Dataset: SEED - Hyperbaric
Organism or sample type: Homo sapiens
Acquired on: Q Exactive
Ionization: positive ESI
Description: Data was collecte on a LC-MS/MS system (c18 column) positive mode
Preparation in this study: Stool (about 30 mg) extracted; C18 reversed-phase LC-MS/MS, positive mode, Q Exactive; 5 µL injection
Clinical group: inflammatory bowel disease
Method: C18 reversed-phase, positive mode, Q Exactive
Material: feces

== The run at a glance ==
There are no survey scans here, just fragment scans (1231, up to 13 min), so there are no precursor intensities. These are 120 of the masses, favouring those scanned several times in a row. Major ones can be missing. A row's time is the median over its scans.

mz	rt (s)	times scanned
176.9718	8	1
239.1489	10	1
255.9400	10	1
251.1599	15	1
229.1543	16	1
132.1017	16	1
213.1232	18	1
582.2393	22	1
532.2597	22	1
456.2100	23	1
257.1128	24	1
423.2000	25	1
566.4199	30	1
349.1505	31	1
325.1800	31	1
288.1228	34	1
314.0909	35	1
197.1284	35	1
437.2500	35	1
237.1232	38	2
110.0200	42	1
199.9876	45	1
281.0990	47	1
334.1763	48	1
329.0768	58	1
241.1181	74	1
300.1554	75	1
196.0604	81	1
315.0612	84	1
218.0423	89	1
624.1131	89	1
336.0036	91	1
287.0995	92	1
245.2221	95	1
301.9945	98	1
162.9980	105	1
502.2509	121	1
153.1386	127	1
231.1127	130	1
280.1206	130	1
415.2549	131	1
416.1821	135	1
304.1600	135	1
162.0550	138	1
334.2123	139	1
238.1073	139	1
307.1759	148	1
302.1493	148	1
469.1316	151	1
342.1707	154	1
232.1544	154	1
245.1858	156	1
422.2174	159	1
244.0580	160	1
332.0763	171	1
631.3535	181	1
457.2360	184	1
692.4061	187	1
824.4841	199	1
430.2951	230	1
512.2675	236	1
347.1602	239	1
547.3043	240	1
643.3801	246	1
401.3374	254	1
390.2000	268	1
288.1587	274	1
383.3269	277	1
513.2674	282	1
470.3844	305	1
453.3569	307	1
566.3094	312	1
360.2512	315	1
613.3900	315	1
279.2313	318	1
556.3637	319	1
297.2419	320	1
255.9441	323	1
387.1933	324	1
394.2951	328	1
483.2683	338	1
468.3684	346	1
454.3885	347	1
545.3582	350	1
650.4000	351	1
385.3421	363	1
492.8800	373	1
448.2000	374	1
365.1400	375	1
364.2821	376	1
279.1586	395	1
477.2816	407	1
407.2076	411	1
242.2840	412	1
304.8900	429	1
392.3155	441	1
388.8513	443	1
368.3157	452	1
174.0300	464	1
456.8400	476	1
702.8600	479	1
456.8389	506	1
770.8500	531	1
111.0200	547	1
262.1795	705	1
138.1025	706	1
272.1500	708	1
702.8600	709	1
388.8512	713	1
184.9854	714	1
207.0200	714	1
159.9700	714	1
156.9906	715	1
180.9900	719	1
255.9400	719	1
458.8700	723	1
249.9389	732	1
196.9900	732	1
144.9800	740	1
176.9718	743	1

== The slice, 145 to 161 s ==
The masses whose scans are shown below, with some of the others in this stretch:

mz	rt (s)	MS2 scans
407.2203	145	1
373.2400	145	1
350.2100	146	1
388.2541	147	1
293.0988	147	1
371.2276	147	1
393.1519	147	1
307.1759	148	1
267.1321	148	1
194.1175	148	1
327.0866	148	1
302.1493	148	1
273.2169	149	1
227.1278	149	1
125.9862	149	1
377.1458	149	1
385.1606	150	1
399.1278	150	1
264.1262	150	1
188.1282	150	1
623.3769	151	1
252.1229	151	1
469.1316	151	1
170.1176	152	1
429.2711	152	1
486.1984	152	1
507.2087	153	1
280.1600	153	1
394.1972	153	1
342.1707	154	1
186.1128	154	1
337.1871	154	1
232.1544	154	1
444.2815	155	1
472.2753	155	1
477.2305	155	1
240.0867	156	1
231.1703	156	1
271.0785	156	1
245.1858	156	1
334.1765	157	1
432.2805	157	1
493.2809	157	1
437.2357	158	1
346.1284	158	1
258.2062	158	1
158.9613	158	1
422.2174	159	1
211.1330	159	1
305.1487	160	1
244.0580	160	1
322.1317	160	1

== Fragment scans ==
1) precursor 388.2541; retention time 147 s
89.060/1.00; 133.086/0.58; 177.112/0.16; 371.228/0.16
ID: [M+NH4]+ of C16H34O9; best candidate, uncertain: Octaethylene glycol, OCCOCCOCCOCCOCCOCCOCCOCCO. Confidence 0.52. Class: Organooxygen compounds.
Ranked candidates for C16H34O9 [M+NH4]+:
52% Octaethylene glycol, OCCOCCOCCOCCOCCOCCOCCOCCO
48% not listed
Peaks:
371.228 C16H35O9+ (loss of NH3)
177.112 C8H17O4+
133.086 C6H13O3+
89.060 C4H9O2+

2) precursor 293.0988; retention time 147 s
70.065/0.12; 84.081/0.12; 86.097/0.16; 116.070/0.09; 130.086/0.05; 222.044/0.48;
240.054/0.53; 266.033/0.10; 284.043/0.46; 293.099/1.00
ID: Fragments with one fitting formula: 130.086 C6H12NO2+, 116.070 C5H10NO2+, 86.097 C5H12N+, 84.081 C5H10N+, 70.065 C4H8N+. Commonly read as 86.097 (leucine or isoleucine immonium), 84.081 (lysine or pipecolate immonium), 70.065 (proline immonium), though other structures fit.

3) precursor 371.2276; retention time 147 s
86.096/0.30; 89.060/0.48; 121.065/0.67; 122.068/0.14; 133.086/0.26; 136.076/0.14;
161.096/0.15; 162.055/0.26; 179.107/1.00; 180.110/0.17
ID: Comes out with scan 1, and the two masses fit one molecule, C16H34O9, as [M+NH4]+ there and [M+H]+ here. Going by this scan only: Fragments with one fitting formula: 136.076 C8H10NO+, 133.086 C6H13O3+, 121.065 C8H9O+, 89.060 C4H9O2+, 86.096 C5H12N+. Commonly read as 133.086 (polyethylene glycol unit), 89.060 (polyethylene glycol unit), 86.096 (leucine or isoleucine immonium), though other structures fit.

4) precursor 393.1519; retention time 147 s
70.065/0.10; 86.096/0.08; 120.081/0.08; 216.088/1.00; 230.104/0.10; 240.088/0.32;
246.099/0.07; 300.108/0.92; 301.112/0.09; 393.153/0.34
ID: [M+H]+ of C16H20N6O6; best candidate, uncertain: COC(=O)NC(C(=O)OC)C(O)Cc1c(C)nc2n(C)c3nc[nH]c3c(=O)n12. Confidence 0.66.
Ranked candidates for C16H20N6O6 [M+H]+:
66% COC(=O)NC(C(=O)OC)C(O)Cc1c(C)nc2n(C)c3nc[nH]c3c(=O)n12
3% COC(=O)NC(CC(O)c1c(C)nc2n(C)c3nc[nH]c3c(=O)n12)C(=O)OC (in silico)
31% not listed
Peaks:
393.153 C16H21N6O6+ precursor
300.108 C14H14N5O3+ (loss of C2H7NO3)
246.099 C11H12N5O2+ (loss of C5H9NO4)
240.088 C12H10N5O+ (loss of C4H11NO5)
230.104 C11H12N5O+ (loss of C5H9NO5)
216.088 C10H10N5O+ (loss of C6H11NO5)
120.081 C8H10N+
86.096 C5H12N+
70.065 C4H8N+

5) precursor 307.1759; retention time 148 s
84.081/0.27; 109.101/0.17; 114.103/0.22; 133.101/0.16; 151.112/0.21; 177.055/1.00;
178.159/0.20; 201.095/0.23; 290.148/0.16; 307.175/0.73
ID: Likely Feruloyl agmatine, COc1cc(C=CC(=O)NCCCCNC(=N)N)ccc1O or a close isomer (C15H22N4O3, [M+H]+). Confidence 0.85.
Ranked candidates for C15H22N4O3 [M+H]+:
41% Feruloyl agmatine, COc1cc(C=CC(=O)NCCCCNC(=N)N)ccc1O
59% not listed
Peaks:
307.175 C15H23N4O3+ precursor
178.159 C12H20N+ (loss of C3H3N3O3)
177.055 C10H9O3+ (loss of C5H14N4)
151.112 C10H15O+ (loss of C5H8N4O2)
133.101 C10H13+ (loss of C5H10N4O3)
114.103 C5H12N3+ (loss of C10H11NO3)
109.101 C8H13+ (loss of C7H10N4O3)
84.081 C5H10N+

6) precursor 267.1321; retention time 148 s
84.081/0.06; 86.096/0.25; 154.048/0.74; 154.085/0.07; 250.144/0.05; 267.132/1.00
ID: Fragments with one fitting formula: 86.096 C5H12N+, 84.081 C5H10N+. Commonly read as 86.096 (leucine or isoleucine immonium), though other structures fit.

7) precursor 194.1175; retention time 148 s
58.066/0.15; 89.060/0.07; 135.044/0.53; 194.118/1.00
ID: [M]+ of C11H16NO2; best candidate, uncertain: (4-carboxyphenyl)methyl-trimethylazanium, C[N+](C)(C)Cc1ccc(C(=O)O)cc1. Confidence 0.57.
Ranked candidates for C11H16NO2 [M]+:
57% (4-carboxyphenyl)methyl-trimethylazanium, C[N+](C)(C)Cc1ccc(C(=O)O)cc1
6% (3-carboxyphenyl)methyl-trimethylazanium, C[N+](C)(C)Cc1cccc(C(=O)O)c1
37% not listed
Peaks:
194.118 C11H16NO2+ precursor
135.044 C8H7O2+ (loss of C3H9N)
58.066 C3H8N+ (loss of C8H8O2)

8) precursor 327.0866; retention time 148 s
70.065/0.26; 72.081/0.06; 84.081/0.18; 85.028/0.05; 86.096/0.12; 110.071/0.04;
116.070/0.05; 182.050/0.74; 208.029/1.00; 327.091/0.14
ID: [M+H]+ of C11H14N6O4S; best candidate, uncertain: CSc1nc(NC(=O)NC(C(=O)O)C(C)O)c2[nH]cnc2n1. Confidence 0.55.
Ranked candidates for C11H14N6O4S [M+H]+:
55% CSc1nc(NC(=O)NC(C(=O)O)C(C)O)c2[nH]cnc2n1
45% not listed
Peaks:
327.091 C11H15N6O4S+ precursor
208.029 C7H6N5OS+ (loss of C4H9NO3)
182.050 C6H8N5S+ (loss of C5H7NO4)
116.070 C5H10NO2+
110.071 C5H8N3+
86.096 C5H12N+
85.028 C4H5O2+
84.081 C5H10N+
72.081 C4H10N+
70.065 C4H8N+

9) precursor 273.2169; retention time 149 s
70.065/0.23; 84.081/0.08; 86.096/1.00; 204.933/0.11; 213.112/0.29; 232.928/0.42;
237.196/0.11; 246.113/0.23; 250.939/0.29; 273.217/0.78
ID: C14H29N2O3+; most likely C14H28N2O3 as [M+H]+. No structure assigned. This scan alone may not settle the call. Confidence 0.71.
Peaks:
273.217 C14H29N2O3+ precursor
237.196 C14H25N2O+ (loss of 2 H2O)
86.096 C5H12N+ (loss of C9H17NO3)
84.081 C5H10N+ (loss of C9H19NO3)
70.065 C4H8N+

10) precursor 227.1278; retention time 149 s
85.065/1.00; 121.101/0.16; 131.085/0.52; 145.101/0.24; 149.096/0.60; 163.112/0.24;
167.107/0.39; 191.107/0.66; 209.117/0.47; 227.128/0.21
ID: C12H18O4, [M+H]+: 12-hydroxyjasmonic acid or an isomer (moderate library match). O=C(O)CC1CCC(=O)C1CC=CCCO.
Peaks:
227.128 C12H19O4+ precursor
209.117 C12H17O3+ (loss of H2O)
191.107 C12H15O2+ (loss of 2 H2O)
167.107 C10H15O2+ (loss of C2H4O2)
163.112 C11H15O+ (loss of CH2O2 + H2O)
149.096 C10H13O+ (loss of C2H6O3)
145.101 C11H13+
131.085 C10H11+
85.065 C5H9O+ (loss of C7H10O3)

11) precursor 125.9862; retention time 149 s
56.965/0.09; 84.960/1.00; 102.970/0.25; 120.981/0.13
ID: Likely calcium adduct ion: CaC3H4NO2+. Confidence 0.65.

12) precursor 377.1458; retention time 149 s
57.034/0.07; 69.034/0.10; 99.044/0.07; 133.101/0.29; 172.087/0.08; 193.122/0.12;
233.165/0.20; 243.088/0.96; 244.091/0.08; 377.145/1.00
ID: [M+H]+ of C17H20N4O6. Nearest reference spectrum Riboflavin, Cc1cc2nc3c(O)nc(=O)nc-3n(CC(O)C(O)C(O)CO)c2cc1C; the fit is partial, so an isomer is as likely.
Peaks:
377.145 C17H21N4O6+ precursor
243.088 C12H11N4O2+ (loss of C5H10O4)
172.087 C10H10N3+
99.044 C5H7O2+
69.034 C4H5O+
57.034 C3H5O+

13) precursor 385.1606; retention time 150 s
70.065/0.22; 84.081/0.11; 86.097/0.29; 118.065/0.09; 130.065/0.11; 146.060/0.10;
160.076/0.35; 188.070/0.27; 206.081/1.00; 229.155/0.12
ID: C17H25N2O8+; most likely C17H21NO8 as [M+NH4]+. No structure assigned. Confidence 0.95.
Ranked candidates for C17H21NO8 [M+NH4]+:
12% O=C(O)C(Cc1c[nH]c2ccccc12)OC1OC(CO)C(O)C(O)C1O (in silico)
88% not listed
Peaks:
229.155 C11H21N2O3+ (loss of C6H4O5)
206.081 C11H12NO3+ (loss of C6H13NO5)
188.070 C11H10NO2+ (loss of C6H15NO6)
160.076 C10H10NO+
146.060 C9H8NO+
130.065 C9H8N+
118.065 C8H8N+
86.097 C5H12N+
84.081 C5H10N+
70.065 C4H8N+

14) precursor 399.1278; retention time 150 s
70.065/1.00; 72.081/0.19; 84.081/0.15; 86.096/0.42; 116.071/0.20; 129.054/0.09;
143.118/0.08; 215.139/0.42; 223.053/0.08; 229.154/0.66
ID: Elutes with scan 12, and the two masses fit one molecule, C17H20N4O6, as [M+H]+ there and [M+Na]+ here. [M+Na]+ of C17H20N4O6; best candidate, uncertain: Riboflavin, Cc1cc2nc3c(=O)[nH]c(=O)nc-3n(CC(O)C(O)C(O)CO)c2cc1C. This ion alone may not settle the call. Confidence 0.68.
Peaks:
143.118 C7H15N2O+
129.054 C6H9O3+
116.071 C5H10NO2+
86.096 C5H12N+
84.081 C5H10N+
72.081 C4H10N+
70.065 C4H8N+

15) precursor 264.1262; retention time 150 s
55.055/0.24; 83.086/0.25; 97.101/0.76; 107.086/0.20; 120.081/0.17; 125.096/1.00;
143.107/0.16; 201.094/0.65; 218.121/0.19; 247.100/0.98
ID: C11H22NO4S+; most likely C11H21NO4S as [M+H]+. No structure assigned. Confidence 0.99.
Ranked candidates for C11H21NO4S [M+H]+:
28% 8-(2-amino-2-carboxyethyl)sulfanyloctanoic acid, NC(CSCCCCCCCC(=O)O)C(=O)O
5% CCCCCC(CC(=O)O)SCC(N)C(=O)O (in silico)
67% not listed
Peaks:
247.100 C11H19O4S+ (loss of NH3)
218.121 C10H20NO2S+ (loss of CH2O2)
201.094 C10H17O2S+ (loss of CH5NO2)
143.107 C8H15O2+ (loss of C3H7NO2S)
125.096 C8H13O+ (loss of C3H9NO3S)
120.081 C8H10N+
107.086 C8H11+
97.101 C7H13+ (loss of C4H9NO4S)
83.086 C6H11+ (loss of C5H11NO4S)
55.055 C4H7+

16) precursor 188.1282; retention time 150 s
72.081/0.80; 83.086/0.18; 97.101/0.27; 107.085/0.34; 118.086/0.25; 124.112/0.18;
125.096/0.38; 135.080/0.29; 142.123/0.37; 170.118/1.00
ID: C9H18NO3+; most likely C9H17NO3 as [M+H]+. No structure assigned. Confidence 0.94. Class: Fatty Acyls.
Ranked candidates for C9H17NO3 [M+H]+:
52% 9-amino-9-oxononanoic acid, NC(=O)CCCCCCCC(=O)O
7% 8-amino-7-oxononanoic acid, CC(N)C(=O)CCCCCC(=O)O
5% 8-amino-2-methyl-8-oxooctanoic acid, CC(CCCCCC(N)=O)C(=O)O
36% not listed
Peaks:
170.118 C9H16NO2+ (loss of H2O)
142.123 C8H16NO+ (loss of CH2O2)
135.080 C9H11O+ (loss of 2 H2O + NH3)
125.096 C8H13O+ (loss of CH5NO2)
124.112 C8H14N+ (loss of CH2O2 + H2O)
118.086 C5H12NO2+ (loss of C4H6O)
107.085 C8H11+
97.101 C7H13+ (loss of C2H5NO3)
83.086 C6H11+ (loss of C3H7NO3)
72.081 C4H10N+ (loss of C5H8O3)

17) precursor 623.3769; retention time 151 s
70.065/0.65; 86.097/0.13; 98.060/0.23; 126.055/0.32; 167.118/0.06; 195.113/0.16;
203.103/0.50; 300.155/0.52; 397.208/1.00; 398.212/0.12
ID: C30H51N6O8+; most likely C30H50N6O8 as [M+H]+. No structure assigned. Confidence 0.96. Class: Polypeptides.
Peaks:
397.208 C18H29N4O6+
300.155 C13H22N3O5+
203.103 C8H15N2O4+
195.113 C10H15N2O2+
167.118 C9H15N2O+
126.055 C6H8NO2+
98.060 C5H8NO+
86.097 C5H12N+
70.065 C4H8N+

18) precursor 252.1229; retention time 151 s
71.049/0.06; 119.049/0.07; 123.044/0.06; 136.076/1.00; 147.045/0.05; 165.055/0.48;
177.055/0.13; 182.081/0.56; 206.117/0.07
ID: Tyr-C4:0, C13H17NO4, [M+H]+, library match (level 2). SMILES c1cc(O)ccc1CC(NC(=O)CCC)C(=O)O Regioisomers cannot be ruled out by MS2.
Peaks:
206.117 C12H16NO2+ (loss of CH2O2)
182.081 C9H12NO3+ (piece *NC(Cc1ccc(O)cc1)C(=O)O)
165.055 C9H9O3+ (piece *C(Cc1ccc(O)cc1)C(=O)O)
147.045 C9H7O2+ (loss of C4H11NO2)
136.076 C8H10NO+ tyrosine immonium
123.044 C7H7O2+ (loss of C6H11NO2)
119.049 C8H7O+ (loss of C5H11NO3)
71.049 C4H7O+ (piece *C(=O)CCC)

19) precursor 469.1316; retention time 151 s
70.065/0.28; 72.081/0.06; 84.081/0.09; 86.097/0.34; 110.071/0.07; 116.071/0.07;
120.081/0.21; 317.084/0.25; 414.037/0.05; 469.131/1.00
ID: Fragments with one fitting formula: 120.081 C8H10N+, 116.071 C5H10NO2+, 110.071 C5H8N3+, 86.097 C5H12N+, 84.081 C5H10N+, 72.081 C4H10N+, 70.065 C4H8N+. Commonly read as 120.081 (phenylalanine immonium), 110.071 (histidine immonium), 86.097 (leucine or isoleucine immonium), though other structures fit.

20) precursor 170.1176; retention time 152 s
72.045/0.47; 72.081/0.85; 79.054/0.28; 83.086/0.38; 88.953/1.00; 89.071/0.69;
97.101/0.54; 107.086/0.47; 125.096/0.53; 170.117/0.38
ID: Appears at about the same time as scan 16, and together they fit one molecule, C9H17NO3, as [M+H]+ there and [M+H-H2O]+ here. So this ion is probably C9H16NO2+.
Peaks:
170.117 C9H16NO2+ precursor
125.096 C8H13O+ (loss of CH3NO)
107.086 C8H11+ (loss of CH5NO2)
97.101 C7H13+ (loss of C2H3NO2)
83.086 C6H11+ (loss of C3H5NO2)
79.054 C6H7+ (loss of C3H9NO2)
72.081 C4H10N+ (loss of C5H6O2)
72.045 C3H6NO+ (loss of C6H10O)

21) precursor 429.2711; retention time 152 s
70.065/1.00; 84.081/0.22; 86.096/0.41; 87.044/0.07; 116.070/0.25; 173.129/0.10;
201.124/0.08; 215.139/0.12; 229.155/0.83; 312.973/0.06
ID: C20H37N4O6+; most likely C20H36N4O6 as [M+H]+. No structure assigned. Confidence 0.96.
Ranked candidates for C20H36N4O6 [M+H]+:
9% CCC(C)C(NC(=O)C1CCCN1C(=O)C(NC(=O)C(N)C(C)O)C(C)C)C(=O)O (in silico)
3% CC(C)CC(NC(=O)C1CCCN1C(=O)C(NC(=O)C(N)C(C)O)C(C)C)C(=O)O (in silico)
88% not listed
Peaks:
229.155 C11H21N2O3+
215.139 C10H19N2O3+
201.124 C9H17N2O3+
173.129 C8H17N2O2+
116.070 C5H10NO2+
87.044 C4H7O2+
86.096 C5H12N+
84.081 C5H10N+
70.065 C4H8N+

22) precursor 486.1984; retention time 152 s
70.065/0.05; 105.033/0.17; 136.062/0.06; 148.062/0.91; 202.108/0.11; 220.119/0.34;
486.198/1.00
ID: Best ion formula, uncertain: C23H28N5O7+. Confidence 0.90.
Peaks:
486.198 C23H28N5O7+ precursor
220.119 C10H14N5O+
148.062 C6H6N5+
136.062 C5H6N5+
105.033 C7H5O+
70.065 C4H8N+

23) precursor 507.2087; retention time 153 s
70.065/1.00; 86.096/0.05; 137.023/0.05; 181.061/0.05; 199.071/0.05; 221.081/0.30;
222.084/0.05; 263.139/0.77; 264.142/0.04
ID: Composition C23H31N4O9+; not identified further. Confidence 0.99.
Peaks:
263.139 C14H19N2O3+
221.081 C12H13O4+
199.071 C8H11N2O4+
181.061 C8H9N2O3+
137.023 C7H5O3+
86.096 C5H12N+
70.065 C4H8N+

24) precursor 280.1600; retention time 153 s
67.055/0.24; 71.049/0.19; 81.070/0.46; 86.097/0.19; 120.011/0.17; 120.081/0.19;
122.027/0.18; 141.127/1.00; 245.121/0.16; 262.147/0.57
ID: Fragments with one fitting formula: 71.049 C4H7O+, 67.055 C5H7+.

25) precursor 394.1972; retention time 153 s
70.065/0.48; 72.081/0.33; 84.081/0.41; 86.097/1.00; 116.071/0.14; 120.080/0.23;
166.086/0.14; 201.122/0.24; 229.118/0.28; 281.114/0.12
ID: C19H28N3O6+; most likely C19H27N3O6 as [M+H]+. No structure assigned. Confidence 0.97.
Ranked candidates for C19H27N3O6 [M+H]+:
20% Ile-Asp-Phe, CCC(C)C(N)C(=O)NC(CC(=O)O)C(=O)NC(Cc1ccccc1)C(=O)O
11% Leu-Asp-Phe, CC(C)CC(N)C(=O)NC(CC(=O)O)C(=O)NC(Cc1ccccc1)C(=O)O
69% not listed
Peaks:
281.114 C13H17N2O5+ (loss of C6H11NO)
229.118 C10H17N2O4+ (loss of C9H11NO2)
166.086 C9H12NO2+
120.080 C8H10N+
116.071 C5H10NO2+
86.097 C5H12N+
84.081 C5H10N+
72.081 C4H10N+
70.065 C4H8N+

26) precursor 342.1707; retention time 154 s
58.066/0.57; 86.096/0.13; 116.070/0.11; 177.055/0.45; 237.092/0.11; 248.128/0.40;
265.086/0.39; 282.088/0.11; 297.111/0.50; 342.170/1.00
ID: C20H24NO4+; most likely C20H24NO4 as [M]+. No structure assigned. Confidence 0.93.
Ranked candidates:
10% COc1cc2c(cc1O)CC1c3c(cc(O)c(OC)c3-2)CC[N+]1(C)C as [M]+
4% Magnoflorine, COc1cc2c3c(c1[O-])-c1c(ccc(OC)c1O)CC3[N+](C)(C)CC2 as [M+H]+
3% COc1ccc2c(c1O)-c1c(OC)c(O)cc3c1C(C2)[N+](C)(C)CC3 as [M]+
83% not listed
Peaks:
342.170 C20H24NO4+ precursor
297.111 C18H17O4+ (loss of C2H7N)
282.088 C17H14O4+•
265.086 C17H13O3+
248.128 C14H18NO3+ (loss of C6H6O)
237.092 C16H13O2+ (loss of C4H11NO2)
177.055 C10H9O3+ (loss of C10H15NO)
116.070 C5H10NO2+
86.096 C5H12N+
58.066 C3H8N+

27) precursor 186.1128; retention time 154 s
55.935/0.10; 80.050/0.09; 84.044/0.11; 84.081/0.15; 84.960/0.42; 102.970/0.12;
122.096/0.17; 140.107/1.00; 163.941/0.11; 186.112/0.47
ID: Composition C9H16NO3+; not identified further. Confidence 0.98.
Peaks:
186.112 C9H16NO3+ precursor
140.107 C8H14NO+ (loss of CH2O2)
122.096 C8H12N+ (loss of CH2O2 + H2O)
84.081 C5H10N+ (loss of C4H6O3)
84.044 C4H6NO+ (loss of C5H10O2)
80.050 C5H6N+ (loss of C4H10O3)

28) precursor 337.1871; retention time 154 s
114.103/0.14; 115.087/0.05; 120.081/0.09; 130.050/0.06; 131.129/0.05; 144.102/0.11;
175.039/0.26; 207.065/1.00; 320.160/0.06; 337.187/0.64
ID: Likely Sinapoylagmatine, COc1cc(C=CC(=O)NCCCCN=C(N)N)cc(OC)c1O or a close isomer (C16H24N4O4, [M+H]+). Confidence 0.89. Class: Cinnamic acids and derivatives.
Ranked candidates for C16H24N4O4 [M+H]+:
33% Sinapoylagmatine, COc1cc(C=CC(=O)NCCCCN=C(N)N)cc(OC)c1O
67% not listed
Peaks:
337.187 C16H25N4O4+ precursor
320.160 C16H22N3O4+ (loss of NH3)
207.065 C11H11O4+ (loss of C5H14N4)
175.039 C10H7O3+ (loss of C6H18N4O)
144.102 C7H14NO2+ (loss of C9H11N3O2)
131.129 C5H15N4+
130.050 C5H8NO3+
120.081 C8H10N+
115.087 C5H11N2O+
114.103 C5H12N3+

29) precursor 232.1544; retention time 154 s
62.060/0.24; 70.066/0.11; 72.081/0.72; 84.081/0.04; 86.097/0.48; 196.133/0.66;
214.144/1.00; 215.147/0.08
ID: Composition C11H22NO4+; not identified further. Confidence 0.99.
Peaks:
214.144 C11H20NO3+ (loss of H2O)
196.133 C11H18NO2+ (loss of 2 H2O)
86.097 C5H12N+ (loss of C6H10O4)
84.081 C5H10N+ (loss of C6H12O4)
72.081 C4H10N+ (loss of C7H12O4)
70.066 C4H8N+ (loss of C7H14O4)
62.060 C2H8NO+ (loss of C9H14O3)

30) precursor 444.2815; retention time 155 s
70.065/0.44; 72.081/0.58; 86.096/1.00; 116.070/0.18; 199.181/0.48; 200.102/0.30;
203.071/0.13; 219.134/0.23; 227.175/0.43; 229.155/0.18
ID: Best ion formula, uncertain: C20H38N5O6+. Confidence 0.65.
Peaks:
229.155 C11H21N2O3+
227.175 C12H23N2O2+
219.134 C9H19N2O4+
203.071 C12H11O3+
200.102 C8H14N3O3+
199.181 C11H23N2O+
116.070 C5H10NO2+
86.096 C5H12N+
72.081 C4H10N+
70.065 C4H8N+

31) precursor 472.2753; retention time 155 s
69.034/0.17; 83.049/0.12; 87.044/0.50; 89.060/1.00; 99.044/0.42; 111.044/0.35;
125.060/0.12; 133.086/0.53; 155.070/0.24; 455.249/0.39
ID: C20H42NO11+; most likely C20H38O11 as [M+NH4]+. No structure assigned. Confidence 0.97.
Ranked candidates for C20H38O11 [M+NH4]+:
12% OCCOCCOCCOCCOC1COC2C(OCCOCCOCCO)COC12 (in silico)
3% OCCOCCOCCOCCOC=COC=COCCOCCOCCOCCO (in silico)
85% not listed
Peaks:
455.249 C20H39O11+ (loss of NH3)
155.070 C8H11O3+
133.086 C6H13O3+
125.060 C7H9O2+
111.044 C6H7O2+
99.044 C5H7O2+
89.060 C4H9O2+
87.044 C4H7O2+
83.049 C5H7O+
69.034 C4H5O+

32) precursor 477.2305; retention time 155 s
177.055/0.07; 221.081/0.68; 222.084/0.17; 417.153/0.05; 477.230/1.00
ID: Appears at about the same time as scan 31, and the two masses fit one molecule, C20H38O11, as [M+NH4]+ there and [M+Na]+ here. That would make the ion C20H38NaO11+.
Peaks:
477.230 C20H38NaO11+ precursor
221.081 C12H13O4+
177.055 C10H9O3+

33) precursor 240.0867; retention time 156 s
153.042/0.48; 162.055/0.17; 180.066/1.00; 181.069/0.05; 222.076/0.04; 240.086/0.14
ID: C11H14NO5+; most likely C11H13NO5 as [M+H]+. No structure assigned. Confidence 1.00.
Ranked candidates for C11H13NO5 [M+H]+:
20% COC(=O)C(C)Nc1cc(C(=O)O)ccc1O (in silico)
80% not listed
Peaks:
240.086 C11H14NO5+ precursor
222.076 C11H12NO4+ (loss of H2O)
180.066 C9H10NO3+ (loss of C2H4O2)
162.055 C9H8NO2+ (loss of C2H6O3)
153.042 C7H7NO3+•

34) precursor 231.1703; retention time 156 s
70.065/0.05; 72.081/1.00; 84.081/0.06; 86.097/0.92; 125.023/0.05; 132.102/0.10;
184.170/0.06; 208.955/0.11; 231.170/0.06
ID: Level 3: C11H22N2O3 | [M+H]+ | ValylIsoleucine or isomer | O=C(NC(C(=O)O)C(C)CC)C(N)C(C)C.
Peaks:
231.170 C11H23N2O3+ precursor
132.102 C6H14NO2+ (loss of C5H9NO)
86.097 C5H12N+ (loss of C6H11NO3)
84.081 C5H10N+ (loss of C6H13NO3)
72.081 C4H10N+ (loss of C7H13NO3)
70.065 C4H8N+ (loss of C7H15NO3)

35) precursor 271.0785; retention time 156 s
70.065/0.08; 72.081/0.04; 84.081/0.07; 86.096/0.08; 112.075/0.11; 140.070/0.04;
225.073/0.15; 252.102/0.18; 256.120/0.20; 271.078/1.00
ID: Precursor loses CH2O2 to 225.073. Fragments with one fitting formula: 140.070 C7H10NO2+, 84.081 C5H10N+, 70.065 C4H8N+. Commonly read as 84.081 (lysine or pipecolate immonium), 70.065 (proline immonium), though other structures fit.

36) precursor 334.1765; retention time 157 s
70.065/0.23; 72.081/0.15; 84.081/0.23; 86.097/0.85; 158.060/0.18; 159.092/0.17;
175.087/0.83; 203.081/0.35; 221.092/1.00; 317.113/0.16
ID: C17H24N3O4+; most likely C17H23N3O4 as [M+H]+. No structure assigned. Confidence 0.94.
Ranked candidates for C17H23N3O4 [M+H]+:
11% CC(C)CC(N)C(=O)NC(CC1C(=O)Nc2ccccc21)C(=O)O (in silico)
89% not listed
Peaks:
221.092 C11H13N2O3+ (loss of C6H11NO)
203.081 C11H11N2O2+ (loss of C6H13NO2)
175.087 C10H11N2O+ (loss of C7H13NO3)
159.092 C10H11N2+ (loss of C7H13NO4)
158.060 C10H8NO+ (loss of C7H16N2O3)
86.097 C5H12N+
84.081 C5H10N+
72.081 C4H10N+
70.065 C4H8N+

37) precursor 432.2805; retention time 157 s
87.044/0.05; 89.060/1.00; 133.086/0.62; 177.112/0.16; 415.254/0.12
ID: [M+NH4]+ of C18H38O10, probably Nonaethylene glycol, OCCOCCOCCOCCOCCOCCOCCOCCOCCO. Confidence 0.88.
Ranked candidates for C18H38O10 [M+NH4]+:
88% Nonaethylene glycol, OCCOCCOCCOCCOCCOCCOCCOCCOCCO
12% not listed
Peaks:
415.254 C18H39O10+ (loss of NH3)
177.112 C8H17O4+ (piece *CCOCCOCCOCCO)
133.086 C6H13O3+ (piece *CCOCCOCCO)
89.060 C4H9O2+ (piece *CCOCCO)
87.044 C4H7O2+

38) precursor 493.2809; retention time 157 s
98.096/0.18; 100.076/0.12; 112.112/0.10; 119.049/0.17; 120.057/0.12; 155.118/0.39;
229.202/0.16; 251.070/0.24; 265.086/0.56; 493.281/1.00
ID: Tentatively O=C1C2c3cc(ccc3OC2c2ccc(O)cc2)C2CC(O)=NCCCN1CCCCNCCCN2 or a related isomer (C28H36N4O4, [M+H]+). Confidence 0.52. Class: 2-arylbenzofuran flavonoids.
Ranked candidates for C28H36N4O4 [M+H]+:
35% O=C1C2c3cc(ccc3OC2c2ccc(O)cc2)C2CC(O)=NCCCN1CCCCNCCCN2
12% O=C1CC2NCCCNCCCCN(CCCN1)C(=O)C=Cc1ccc(O)c(c1)Oc1ccc2cc1
11% O=C1CC2NCCCNCCCCN(CCCN1)C(=O)C1c3c(cccc32)OC1c1ccc(O)cc1
6% O=C1CC2NCCCCNCCCN(CCCN1)C(=O)C1c3cc2ccc3OC1c1ccc(O)cc1
36% not listed
Peaks:
493.281 C28H37N4O4+ precursor
265.086 C17H13O3+
251.070 C16H11O3+
229.202 C11H25N4O+
155.118 C8H15N2O+
120.057 C8H8O+•
119.049 C8H7O+
112.112 C7H14N+
100.076 C5H10NO+
98.096 C6H12N+

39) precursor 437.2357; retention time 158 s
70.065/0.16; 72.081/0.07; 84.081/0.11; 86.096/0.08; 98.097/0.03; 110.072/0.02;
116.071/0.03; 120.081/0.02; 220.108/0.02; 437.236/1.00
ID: Elutes with scan 37, and the two masses fit one molecule, C18H38O10, as [M+NH4]+ there and [M+Na]+ here. Going by this scan only: Best ion formula, uncertain: C19H34N4NaO6+. This ion alone may not settle the call. Confidence 0.69.
Peaks:
437.236 C19H34N4NaO6+ precursor
220.108 C11H14N3O2+
120.081 C8H10N+
116.071 C5H10NO2+
110.072 C5H8N3+
98.097 C6H12N+
86.096 C5H12N+
84.081 C5H10N+
72.081 C4H10N+
70.065 C4H8N+

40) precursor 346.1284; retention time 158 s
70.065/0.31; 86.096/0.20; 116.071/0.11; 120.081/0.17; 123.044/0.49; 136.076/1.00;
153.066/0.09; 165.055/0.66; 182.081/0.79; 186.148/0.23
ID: Composition C18H20NO6+; not identified further. Confidence 1.00.
Peaks:
182.081 C9H12NO3+ (loss of C9H8O3)
165.055 C9H9O3+ (loss of C9H11NO3)
136.076 C8H10NO+
123.044 C7H7O2+
120.081 C8H10N+
116.071 C5H10NO2+
86.096 C5H12N+
70.065 C4H8N+

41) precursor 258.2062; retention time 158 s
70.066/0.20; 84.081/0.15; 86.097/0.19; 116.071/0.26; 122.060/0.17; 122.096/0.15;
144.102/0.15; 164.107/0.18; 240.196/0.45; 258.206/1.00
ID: [M+H]+ of C14H27NO3; best candidate, uncertain: CCCCCC(O)C=CCNC(C(=O)O)C(C)C. Confidence 0.67.
Ranked candidates for C14H27NO3 [M+H]+:
67% CCCCCC(O)C=CCNC(C(=O)O)C(C)C
13% CCCCCC=CCCCNC(C(=O)O)C(C)O
20% not listed
Peaks:
258.206 C14H28NO3+ precursor
240.196 C14H26NO2+ (loss of H2O)
144.102 C7H14NO2+ (loss of C7H14O)
122.096 C8H12N+
122.060 C7H8NO+
116.071 C5H10NO2+ (loss of C9H18O)
86.097 C5H12N+ (loss of C9H16O3)
84.081 C5H10N+ (loss of C9H18O3)
70.066 C4H8N+ (loss of C10H20O3)

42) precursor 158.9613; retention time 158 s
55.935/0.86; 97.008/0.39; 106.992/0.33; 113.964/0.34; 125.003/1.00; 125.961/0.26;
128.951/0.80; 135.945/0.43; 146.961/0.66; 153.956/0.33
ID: Reads as salt cluster ion. Confidence 0.80.

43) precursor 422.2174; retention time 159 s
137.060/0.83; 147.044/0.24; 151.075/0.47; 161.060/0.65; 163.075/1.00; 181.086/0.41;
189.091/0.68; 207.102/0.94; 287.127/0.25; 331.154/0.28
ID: C22H32NO7+; most likely C22H28O7 as [M+NH4]+. No structure assigned. Confidence 0.97.
Peaks:
331.154 C19H23O5+ (loss of C3H9NO2)
287.127 C17H19O4+ (loss of C5H13NO3)
207.102 C12H15O3+
189.091 C12H13O2+
181.086 C10H13O3+
163.075 C10H11O2+
161.060 C10H9O2+
151.075 C9H11O2+
147.044 C9H7O2+
137.060 C8H9O2+

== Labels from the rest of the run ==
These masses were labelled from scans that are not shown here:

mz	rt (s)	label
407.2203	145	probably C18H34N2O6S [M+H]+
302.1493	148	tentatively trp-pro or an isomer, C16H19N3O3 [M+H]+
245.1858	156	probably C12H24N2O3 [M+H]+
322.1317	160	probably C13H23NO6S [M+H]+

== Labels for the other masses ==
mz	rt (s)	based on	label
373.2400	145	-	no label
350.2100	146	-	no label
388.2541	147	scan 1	tentatively Octaethylene glycol, C16H34O9 [M+NH4]+, usually a lab contaminant
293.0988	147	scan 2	no label
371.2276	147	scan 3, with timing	probably [M+H]+ of the molecule that gives 388.2541 (tentatively Octaethylene glycol), usually a lab contaminant
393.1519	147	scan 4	tentatively COC(=O)NC(C(=O)OC)C(O)Cc1c(C)nc2n(C)c3nc[nH]c3c(=O)n12, C16H20N6O6 [M+H]+
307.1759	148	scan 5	likely Feruloyl agmatine or an isomer, C15H22N4O3 [M+H]+
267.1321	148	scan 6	no label
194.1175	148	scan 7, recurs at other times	tentatively (4-carboxyphenyl)methyl-trimethylazanium, C11H16NO2 [M]+, usually a lab contaminant (perhaps background, or a peak's tail)
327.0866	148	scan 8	tentatively CSc1nc(NC(=O)NC(C(=O)O)C(C)O)c2[nH]cnc2n1, C11H14N6O4S [M+H]+
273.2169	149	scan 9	probably C14H28N2O3 [M+H]+
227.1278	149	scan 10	tentatively 12-hydroxyjasmonic acid or an isomer, C12H18O4 [M+H]+
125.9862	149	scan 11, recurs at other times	probably a calcium adduct ion (perhaps background, or a peak's tail)
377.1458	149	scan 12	tentatively Riboflavin or an isomer, C17H20N4O6 [M+H]+
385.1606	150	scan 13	probably C17H21NO8 [M+NH4]+
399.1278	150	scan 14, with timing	probably [M+Na]+ of the molecule that gives 377.1458 (tentatively Riboflavin or an isomer)
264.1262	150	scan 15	probably C11H21NO4S [M+H]+
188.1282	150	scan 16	probably C9H17NO3 [M+H]+
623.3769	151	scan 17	probably C30H50N6O8 [M+H]+
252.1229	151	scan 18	putatively Tyr-C4:0, C13H17NO4 [M+H]+
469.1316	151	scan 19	no label
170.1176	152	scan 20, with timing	probably [M+H-H2O]+ of the molecule that gives 188.1282 (C9H17NO3)
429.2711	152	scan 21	probably C20H36N4O6 [M+H]+
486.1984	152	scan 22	tentatively C23H28N5O7+
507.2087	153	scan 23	C23H31N4O9+
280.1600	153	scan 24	no label
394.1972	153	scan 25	probably C19H27N3O6 [M+H]+
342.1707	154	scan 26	probably C20H24NO4 [M]+
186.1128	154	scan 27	C9H16NO3+
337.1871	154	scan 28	likely Sinapoylagmatine or an isomer, C16H24N4O4 [M+H]+
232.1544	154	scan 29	C11H22NO4+
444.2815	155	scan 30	tentatively C20H38N5O6+
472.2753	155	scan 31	probably C20H38O11 [M+NH4]+
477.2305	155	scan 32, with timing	probably [M+Na]+ of the molecule that gives 472.2753 (C20H38O11)
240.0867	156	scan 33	probably C11H13NO5 [M+H]+
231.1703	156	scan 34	tentatively ValylIsoleucine or an isomer, C11H22N2O3 [M+H]+
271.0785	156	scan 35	no label
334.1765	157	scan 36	probably C17H23N3O4 [M+H]+
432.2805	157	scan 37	likely Nonaethylene glycol, C18H38O10 [M+NH4]+, usually a lab contaminant
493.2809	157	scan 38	tentatively O=C1C2c3cc(ccc3OC2c2ccc(O)cc2)C2CC(O)=NCCCN1CCCCNCCCN2 or an isomer, C28H36N4O4 [M+H]+
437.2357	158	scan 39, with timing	tentatively C19H34N4NaO6+, though it may just be [M+Na]+ of the molecule that gives 432.2805 (likely Nonaethylene glycol), usually a lab contaminant
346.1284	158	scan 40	C18H20NO6+
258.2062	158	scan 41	tentatively CCCCCC(O)C=CCNC(C(=O)O)C(C)C, C14H27NO3 [M+H]+
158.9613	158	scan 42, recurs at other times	probably a salt cluster ion (perhaps background, or a peak's tail)
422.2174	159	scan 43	probably C22H28O7 [M+NH4]+
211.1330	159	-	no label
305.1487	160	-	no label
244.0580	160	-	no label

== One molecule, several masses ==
- At 147 s, 2 masses probably come from one molecule, tentatively Octaethylene glycol (C16H34O9), usually a lab contaminant: 388.2541 [M+NH4]+ and 371.2276 [M+H]+.
- At 149 s, 2 masses probably come from one molecule, tentatively Riboflavin or an isomer (C17H20N4O6): 377.1458 [M+H]+ and 399.1278 [M+Na]+.
- At 150 s, 2 masses probably come from one molecule, C9H17NO3: 188.1282 [M+H]+ and 170.1176 [M+H-H2O]+.
- At 155 s, 2 masses probably come from one molecule, C20H38O11: 472.2753 [M+NH4]+ and 477.2305 [M+Na]+.